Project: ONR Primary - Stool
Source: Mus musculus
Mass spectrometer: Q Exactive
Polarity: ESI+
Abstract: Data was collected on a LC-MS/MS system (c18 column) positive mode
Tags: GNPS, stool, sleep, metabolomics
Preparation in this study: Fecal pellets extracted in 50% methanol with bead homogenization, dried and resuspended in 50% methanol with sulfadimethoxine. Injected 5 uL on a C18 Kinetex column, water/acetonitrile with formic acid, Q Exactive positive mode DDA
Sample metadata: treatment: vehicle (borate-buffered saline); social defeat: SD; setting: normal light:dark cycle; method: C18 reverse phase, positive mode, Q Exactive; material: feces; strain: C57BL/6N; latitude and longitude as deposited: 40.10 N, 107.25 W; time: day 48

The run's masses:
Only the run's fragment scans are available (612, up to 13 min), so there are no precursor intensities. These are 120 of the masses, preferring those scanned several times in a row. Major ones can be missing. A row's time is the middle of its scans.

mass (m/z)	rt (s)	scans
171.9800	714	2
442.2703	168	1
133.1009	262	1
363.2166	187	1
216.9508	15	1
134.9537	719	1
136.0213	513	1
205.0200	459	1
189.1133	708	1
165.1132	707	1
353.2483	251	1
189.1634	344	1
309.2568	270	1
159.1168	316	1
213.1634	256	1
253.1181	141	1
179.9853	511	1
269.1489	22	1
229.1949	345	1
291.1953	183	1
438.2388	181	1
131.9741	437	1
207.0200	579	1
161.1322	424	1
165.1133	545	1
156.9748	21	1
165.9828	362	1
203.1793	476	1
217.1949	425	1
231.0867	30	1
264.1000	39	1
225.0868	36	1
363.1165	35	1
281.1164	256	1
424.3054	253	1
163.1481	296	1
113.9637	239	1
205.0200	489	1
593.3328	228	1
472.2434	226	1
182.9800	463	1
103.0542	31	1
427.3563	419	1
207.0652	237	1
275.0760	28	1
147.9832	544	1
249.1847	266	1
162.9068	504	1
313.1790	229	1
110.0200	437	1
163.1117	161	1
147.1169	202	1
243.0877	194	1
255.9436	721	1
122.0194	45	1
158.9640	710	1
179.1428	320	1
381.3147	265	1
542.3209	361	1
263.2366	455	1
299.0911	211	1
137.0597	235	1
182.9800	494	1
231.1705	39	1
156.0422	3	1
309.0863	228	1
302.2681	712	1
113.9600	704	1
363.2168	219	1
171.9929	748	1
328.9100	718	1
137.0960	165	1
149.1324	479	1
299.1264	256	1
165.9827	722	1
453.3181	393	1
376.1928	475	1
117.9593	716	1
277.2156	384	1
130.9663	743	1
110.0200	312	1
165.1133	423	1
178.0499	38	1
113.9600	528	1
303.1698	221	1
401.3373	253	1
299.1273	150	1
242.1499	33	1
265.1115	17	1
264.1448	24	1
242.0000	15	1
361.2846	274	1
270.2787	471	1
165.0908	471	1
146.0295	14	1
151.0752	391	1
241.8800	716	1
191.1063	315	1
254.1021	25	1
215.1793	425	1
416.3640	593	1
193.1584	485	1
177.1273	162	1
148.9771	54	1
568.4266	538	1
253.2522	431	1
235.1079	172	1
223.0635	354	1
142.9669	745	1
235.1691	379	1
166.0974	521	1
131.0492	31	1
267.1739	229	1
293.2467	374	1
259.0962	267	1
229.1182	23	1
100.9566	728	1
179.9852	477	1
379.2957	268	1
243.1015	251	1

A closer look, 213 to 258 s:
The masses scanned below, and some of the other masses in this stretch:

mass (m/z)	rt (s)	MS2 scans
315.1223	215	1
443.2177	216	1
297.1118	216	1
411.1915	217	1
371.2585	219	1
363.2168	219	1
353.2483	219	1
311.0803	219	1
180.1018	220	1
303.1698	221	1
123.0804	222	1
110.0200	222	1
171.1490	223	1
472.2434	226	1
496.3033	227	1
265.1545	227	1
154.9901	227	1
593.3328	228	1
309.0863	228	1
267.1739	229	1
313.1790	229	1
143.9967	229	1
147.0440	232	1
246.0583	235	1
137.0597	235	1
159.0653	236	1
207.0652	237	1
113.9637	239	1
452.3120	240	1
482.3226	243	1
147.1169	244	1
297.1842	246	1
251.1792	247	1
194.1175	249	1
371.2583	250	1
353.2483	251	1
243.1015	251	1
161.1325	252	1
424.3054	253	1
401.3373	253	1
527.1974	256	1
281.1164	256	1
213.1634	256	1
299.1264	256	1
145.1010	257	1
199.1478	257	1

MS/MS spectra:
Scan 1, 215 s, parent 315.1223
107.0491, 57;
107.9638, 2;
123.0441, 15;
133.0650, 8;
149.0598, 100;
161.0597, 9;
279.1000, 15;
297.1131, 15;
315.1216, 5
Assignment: C18H19O5+; most likely C18H18O5 as [M+H]+. No structure assigned. Class: Furanoid lignans.
Possible structures for C18H18O5 [M+H]+ (probability): 4-Hydroxyenterolactone, O=C1OCC(Cc2cccc(O)c2)C1Cc1ccc(O)c(O)c1 0.23; 4'-Hydroxyenterolactone, O=C1OCC(Cc2ccc(O)c(O)c2)C1Cc1cccc(O)c1 0.20; 5-Hydroxyenterolactone, O=C1OCC(Cc2cccc(O)c2)C1Cc1cc(O)cc(O)c1 0.06; 2'-Hydroxyenterolactone, O=C1OCC(Cc2cccc(O)c2O)C1Cc1cccc(O)c1 0.05; other 0.46
Peak formulas, by exact mass: 107.0491 = C7H7O+; 123.0441 = C7H7O2+; 133.0650 = C9H9O+; 149.0598 = C9H9O2+; 161.0597 = C10H9O2+; 297.1131 = C18H17O4+; 315.1216 = C18H19O5+ precursor

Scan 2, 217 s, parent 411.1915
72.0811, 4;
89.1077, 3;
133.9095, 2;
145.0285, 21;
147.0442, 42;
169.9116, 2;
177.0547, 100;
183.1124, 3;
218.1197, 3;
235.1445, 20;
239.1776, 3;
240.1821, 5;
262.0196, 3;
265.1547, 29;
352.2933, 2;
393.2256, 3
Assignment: Likely COc1cc(C=CC(=O)NCCCCNC(=O)C=Cc2ccc(O)cc2)ccc1O (C23H26N2O5, [M+H]+). Class: Cinnamic acids and derivatives.
Possible structures for C23H26N2O5 [M+H]+ (probability): COc1cc(C=CC(=O)NCCCCNC(=O)C=Cc2ccc(O)cc2)ccc1O 0.72; Coumaroyl feruloylputrescine, COc1cc(C=CC(=O)N(CCCCN)C(=O)C=Cc2ccc(O)cc2)ccc1O 0.04; other 0.24
Peak formulas, by exact mass: 72.0811 = C4H10N+; 145.0285 = C9H5O2+; 147.0442 = C9H7O2+ coumaroyl acylium; 177.0547 = C10H9O3+ feruloyl acylium; 235.1445 = C13H19N2O2+; 265.1547 = C14H21N2O3+

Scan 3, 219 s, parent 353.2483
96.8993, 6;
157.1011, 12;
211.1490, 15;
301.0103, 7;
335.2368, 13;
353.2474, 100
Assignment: C24H33O2+; most likely C24H36O4 as [M+H-2H2O]+. No structure assigned. Class: Steroids and steroid derivatives. A better scan would help confirm this.
Peak formulas, by exact mass: 157.1011 = C12H13+; 211.1490 = C16H19+; 335.2368 = C24H31O+; 353.2474 = C24H33O2+ precursor

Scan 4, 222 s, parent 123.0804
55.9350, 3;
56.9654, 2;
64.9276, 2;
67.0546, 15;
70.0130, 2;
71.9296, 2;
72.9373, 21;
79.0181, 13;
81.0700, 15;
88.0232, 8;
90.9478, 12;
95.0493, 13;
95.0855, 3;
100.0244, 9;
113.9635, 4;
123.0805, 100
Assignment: C8H11O+; most likely C8H10O as [M+H]+. No structure assigned.

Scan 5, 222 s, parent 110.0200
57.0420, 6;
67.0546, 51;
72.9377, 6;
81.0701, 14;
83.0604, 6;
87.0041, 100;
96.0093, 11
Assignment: Likely inorganic or metal-containing ion. A better scan would help confirm this.

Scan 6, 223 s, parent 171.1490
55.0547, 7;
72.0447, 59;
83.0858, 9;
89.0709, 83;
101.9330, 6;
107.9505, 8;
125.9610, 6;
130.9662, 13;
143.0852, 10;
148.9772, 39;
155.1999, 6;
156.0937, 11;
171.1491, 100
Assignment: Tentatively 3-Cyclohexyl-1,1-dimethylurea, CN(C)C(=O)NC1CCCCC1 (C9H18N2O, [M+H]+).
Possible structures for C9H18N2O [M+H]+ (probability): 3-Cyclohexyl-1,1-dimethylurea, CN(C)C(=O)NC1CCCCC1 0.55; other 0.45
Peak formulas, by exact mass: 55.0547 = C4H7+; 72.0447 = C3H6NO+; 83.0858 = C6H11+; 89.0709 = C3H9N2O+; 171.1491 = C9H19N2O+ precursor

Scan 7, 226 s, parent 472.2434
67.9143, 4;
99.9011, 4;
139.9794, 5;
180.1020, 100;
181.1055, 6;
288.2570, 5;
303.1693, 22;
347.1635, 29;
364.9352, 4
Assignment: Formula candidates: C25H34N3O6+ 0.40. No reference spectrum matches.

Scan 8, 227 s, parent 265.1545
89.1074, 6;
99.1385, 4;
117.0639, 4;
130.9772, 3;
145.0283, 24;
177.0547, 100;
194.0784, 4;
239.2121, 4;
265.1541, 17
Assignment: Tentatively Feruloylputrescine, COc1cc(C=CC(=O)NCCCCN)ccc1O (C14H20N2O3, [M+H]+). Class: Cinnamic acids and derivatives.
Possible structures for C14H20N2O3 [M+H]+ (probability): Feruloylputrescine, COc1cc(C=CC(=O)NCCCCN)ccc1O 0.69; other 0.31
Peak formulas, by exact mass: 89.1074 = C4H13N2+; 145.0283 = C9H5O2+; 177.0547 = C10H9O3+; 265.1541 = C14H21N2O3+ precursor

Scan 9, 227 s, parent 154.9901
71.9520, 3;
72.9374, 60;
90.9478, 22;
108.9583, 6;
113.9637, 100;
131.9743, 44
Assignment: Likely inorganic or metal-containing ion.

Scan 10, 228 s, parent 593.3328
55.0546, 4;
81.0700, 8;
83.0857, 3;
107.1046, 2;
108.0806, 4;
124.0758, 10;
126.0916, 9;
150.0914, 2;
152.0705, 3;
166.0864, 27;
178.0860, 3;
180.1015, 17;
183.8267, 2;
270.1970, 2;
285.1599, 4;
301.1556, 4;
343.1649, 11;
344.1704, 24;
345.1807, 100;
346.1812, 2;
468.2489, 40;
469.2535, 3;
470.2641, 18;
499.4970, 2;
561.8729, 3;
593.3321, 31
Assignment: C33H45N4O6+; most likely C33H44N4O6 as [M+H]+. No structure assigned. Class: Tetrapyrroles and derivatives.
Possible structures for C33H44N4O6 [M+H]+ (probability): Urobilinogen, CCC1=C(C)C(Cc2[nH]c(Cc3[nH]c(CC4NC(=O)C(C)=C4CC)c(C)c3CCC(=O)O)c(CCC(=O)O)c2C)NC1=O 0.53; other 0.47
Peak formulas, by exact mass: 55.0546 = C4H7+; 81.0700 = C6H9+; 108.0806 = C7H10N+; 124.0758 = C7H10NO+; 126.0916 = C7H12NO+; 166.0864 = C9H12NO2+; 180.1015 = C10H14NO2+; 285.1599 = C17H21N2O2+; 301.1556 = C17H21N2O3+; 343.1649 = C19H23N2O4+; 344.1704 = C14H24N4O6+•; 345.1807 = C19H25N2O4+; 468.2489 = C26H34N3O5+; 470.2641 = C26H36N3O5+; 593.3321 = C33H45N4O6+ precursor

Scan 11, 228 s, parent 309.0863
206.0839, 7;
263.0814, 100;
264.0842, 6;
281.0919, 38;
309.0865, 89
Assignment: Likely Flazin, O=C(O)c1cc2c([nH]c3ccccc32)c(-c2ccc(CO)o2)n1 (C17H12N2O4, [M+H]+).
Possible structures for C17H12N2O4 [M+H]+ (probability): Flazin, O=C(O)c1cc2c([nH]c3ccccc32)c(-c2ccc(CO)o2)n1 0.76; other 0.24
Peak formulas, by exact mass: 263.0814 = C16H11N2O2+; 281.0919 = C16H13N2O3+; 309.0865 = C17H13N2O4+ precursor

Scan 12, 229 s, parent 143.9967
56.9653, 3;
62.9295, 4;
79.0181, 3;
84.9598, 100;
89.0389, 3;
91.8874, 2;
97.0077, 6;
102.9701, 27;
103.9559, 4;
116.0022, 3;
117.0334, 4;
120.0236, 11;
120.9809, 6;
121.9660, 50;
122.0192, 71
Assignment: Likely inorganic or metal-containing ion. A better scan would help confirm this.

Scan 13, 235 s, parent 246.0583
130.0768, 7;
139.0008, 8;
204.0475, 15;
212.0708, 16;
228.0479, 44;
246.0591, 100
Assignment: C13H12NO2S+; most likely C13H11NO2S as [M+H]+. No structure assigned.
Possible structures for C13H11NO2S [M+H]+ (probability): 2-(2-aminophenyl)sulfanylbenzoic acid, Nc1ccccc1Sc1ccccc1C(=O)O 0.33; 2-[(4-Methylphenyl)thio]nicotinic acid, Cc1ccc(Sc2ncccc2C(=O)O)cc1 0.06; other 0.61
Peak formulas, by exact mass: 130.0768 = C10H10+•; 204.0475 = C11H10NOS+; 212.0708 = C13H10NO2+; 228.0479 = C13H10NOS+; 246.0591 = C13H12NO2S+ precursor

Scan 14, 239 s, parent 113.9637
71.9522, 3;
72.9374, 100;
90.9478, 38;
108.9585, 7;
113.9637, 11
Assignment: Reads as iron adduct ion (FeC2H4NO+).

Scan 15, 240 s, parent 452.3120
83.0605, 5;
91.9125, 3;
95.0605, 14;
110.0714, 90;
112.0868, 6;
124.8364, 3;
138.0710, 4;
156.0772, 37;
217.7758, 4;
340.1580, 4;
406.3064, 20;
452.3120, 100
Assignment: C24H42N3O5+; most likely C24H41N3O5 as [M+H]+. No structure assigned. Class: Carboxylic acids and derivatives.
Possible structures for C24H41N3O5 [M+H]+ (probability): O=C(O)CCCCCCCCCCCCCCCCC(=O)NC(Cc1cnc[nH]1)C(=O)O (in silico) 0.09; O=C(CCCCCCCC1OC1CCCCCCCCO)NC(Cc1cnc[nH]1)C(=O)O (in silico) 0.05; other 0.86
Peak formulas, by exact mass: 83.0605 = C4H7N2+; 95.0605 = C5H7N2+; 110.0714 = C5H8N3+; 112.0868 = C5H10N3+; 156.0772 = C6H10N3O2+; 406.3064 = C23H40N3O3+; 452.3120 = C24H42N3O5+ precursor

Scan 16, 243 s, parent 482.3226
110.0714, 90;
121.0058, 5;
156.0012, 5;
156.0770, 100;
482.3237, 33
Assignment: Tentative composition C25H44N3O6+. A better scan would help confirm this.
Peak formulas, by exact mass: 110.0714 = C5H8N3+; 156.0770 = C6H10N3O2+; 482.3237 = C25H44N3O6+ precursor

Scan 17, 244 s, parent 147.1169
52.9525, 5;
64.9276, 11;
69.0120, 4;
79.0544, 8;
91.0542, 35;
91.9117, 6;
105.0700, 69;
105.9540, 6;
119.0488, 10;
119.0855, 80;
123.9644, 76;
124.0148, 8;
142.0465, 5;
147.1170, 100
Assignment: Tentative composition C11H15+.
Peak formulas, by exact mass: 79.0544 = C6H7+; 91.0542 = C7H7+; 105.0700 = C8H9+; 119.0855 = C9H11+; 147.1170 = C11H15+ precursor

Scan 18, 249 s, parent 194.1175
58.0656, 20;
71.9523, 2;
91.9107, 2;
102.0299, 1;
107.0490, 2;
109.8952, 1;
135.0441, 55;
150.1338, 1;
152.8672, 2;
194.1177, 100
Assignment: Tentatively (4-carboxyphenyl)methyl-trimethylazanium, C[N+](C)(C)Cc1ccc(C(=O)O)cc1 (C11H16NO2, [M]+).
Possible structures for C11H16NO2 [M]+ (probability): (4-carboxyphenyl)methyl-trimethylazanium, C[N+](C)(C)Cc1ccc(C(=O)O)cc1 0.57; (3-carboxyphenyl)methyl-trimethylazanium, C[N+](C)(C)Cc1cccc(C(=O)O)c1 0.06; other 0.37
Peak formulas, by exact mass: 58.0656 = C3H8N+; 107.0490 = C7H7O+; 135.0441 = C8H7O2+; 194.1177 = C11H16NO2+ precursor

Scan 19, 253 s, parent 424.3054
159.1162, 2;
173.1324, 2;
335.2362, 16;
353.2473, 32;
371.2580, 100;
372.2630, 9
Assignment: [M+NH4]+ of C24H38O5; probably 3-Dehydrocholic acid, CC(CCC(=O)O)C1CCC2C3C(O)CC4CC(=O)CCC4(C)C3CC(O)C12C or a near isomer. Class: Steroids and steroid derivatives.
Possible structures for C24H38O5 [M+NH4]+ (probability): 3-Dehydrocholic acid, CC(CCC(=O)O)C1CCC2C3C(O)CC4CC(=O)CCC4(C)C3CC(O)C12C 0.38; other 0.62
Peak formulas, by exact mass: 335.2362 = C24H31O+; 353.2473 = C24H33O2+; 371.2580 = C24H35O3+

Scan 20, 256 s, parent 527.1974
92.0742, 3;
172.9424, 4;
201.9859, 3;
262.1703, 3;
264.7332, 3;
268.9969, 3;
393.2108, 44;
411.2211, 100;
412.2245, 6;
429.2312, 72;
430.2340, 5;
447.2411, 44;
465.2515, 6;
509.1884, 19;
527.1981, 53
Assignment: Neutral losses: H2O to 509.1884, SO3 to 447.2411. Formula candidates: C25H36ClN2O6S+ 0.09. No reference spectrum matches.

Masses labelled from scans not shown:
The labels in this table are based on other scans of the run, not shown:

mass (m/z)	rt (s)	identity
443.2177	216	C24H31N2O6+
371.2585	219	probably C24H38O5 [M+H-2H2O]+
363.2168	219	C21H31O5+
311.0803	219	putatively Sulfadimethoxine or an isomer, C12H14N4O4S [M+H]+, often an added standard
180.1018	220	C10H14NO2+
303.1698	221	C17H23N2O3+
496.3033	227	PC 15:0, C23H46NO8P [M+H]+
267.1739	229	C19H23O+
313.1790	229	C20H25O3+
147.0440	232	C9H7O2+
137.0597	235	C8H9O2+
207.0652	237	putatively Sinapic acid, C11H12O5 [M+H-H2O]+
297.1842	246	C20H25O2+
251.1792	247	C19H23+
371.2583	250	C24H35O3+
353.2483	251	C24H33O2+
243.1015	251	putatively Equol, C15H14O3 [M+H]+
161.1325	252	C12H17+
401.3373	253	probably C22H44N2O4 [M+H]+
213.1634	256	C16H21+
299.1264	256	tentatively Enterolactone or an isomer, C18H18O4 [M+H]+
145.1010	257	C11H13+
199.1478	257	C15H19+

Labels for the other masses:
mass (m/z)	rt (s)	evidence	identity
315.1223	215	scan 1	probably C18H18O5 [M+H]+
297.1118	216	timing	probably [M+H-H2O]+ of the molecule that gives 315.1223 (C18H18O5)
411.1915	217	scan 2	likely COc1cc(C=CC(=O)NCCCCNC(=O)C=Cc2ccc(O)cc2)ccc1O, C23H26N2O5 [M+H]+
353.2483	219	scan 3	probably C24H36O4 [M+H-2H2O]+
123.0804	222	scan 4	probably C8H10O [M+H]+
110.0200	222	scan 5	probably an inorganic or metal-containing ion
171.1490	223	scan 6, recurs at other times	tentatively 3-Cyclohexyl-1,1-dimethylurea, C9H18N2O [M+H]+ (perhaps background, or a peak's tail)
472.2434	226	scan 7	not assigned
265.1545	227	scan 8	tentatively Feruloylputrescine, C14H20N2O3 [M+H]+
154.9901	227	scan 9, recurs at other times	probably an inorganic or metal-containing ion (perhaps background, or a peak's tail)
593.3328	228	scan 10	probably C33H44N4O6 [M+H]+
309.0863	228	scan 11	likely Flazin, C17H12N2O4 [M+H]+
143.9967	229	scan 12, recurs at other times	probably an inorganic or metal-containing ion (perhaps background, or a peak's tail)
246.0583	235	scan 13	probably C13H11NO2S [M+H]+
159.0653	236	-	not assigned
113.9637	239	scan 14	probably an iron adduct ion
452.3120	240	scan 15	probably C24H41N3O5 [M+H]+
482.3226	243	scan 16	tentatively C25H44N3O6+
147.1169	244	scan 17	tentatively C11H15+
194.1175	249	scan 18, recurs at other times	tentatively (4-carboxyphenyl)methyl-trimethylazanium, C11H16NO2 [M]+, usually a lab contaminant (perhaps background, or a peak's tail)
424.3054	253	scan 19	likely 3-Dehydrocholic acid or an isomer, C24H38O5 [M+NH4]+
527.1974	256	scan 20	not assigned
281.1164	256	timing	probably [M+H-H2O]+ of the molecule that gives 299.1264 (tentatively Enterolactone or an isomer)

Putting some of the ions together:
- At 215 s, 2 masses probably come from one molecule, C18H18O5: 315.1223 [M+H]+ and 297.1118 [M+H-H2O]+.
- At 256 s, 2 masses probably come from one molecule, tentatively Enterolactone or an isomer (C18H18O4): 299.1264 [M+H]+ and 281.1164 [M+H-H2O]+.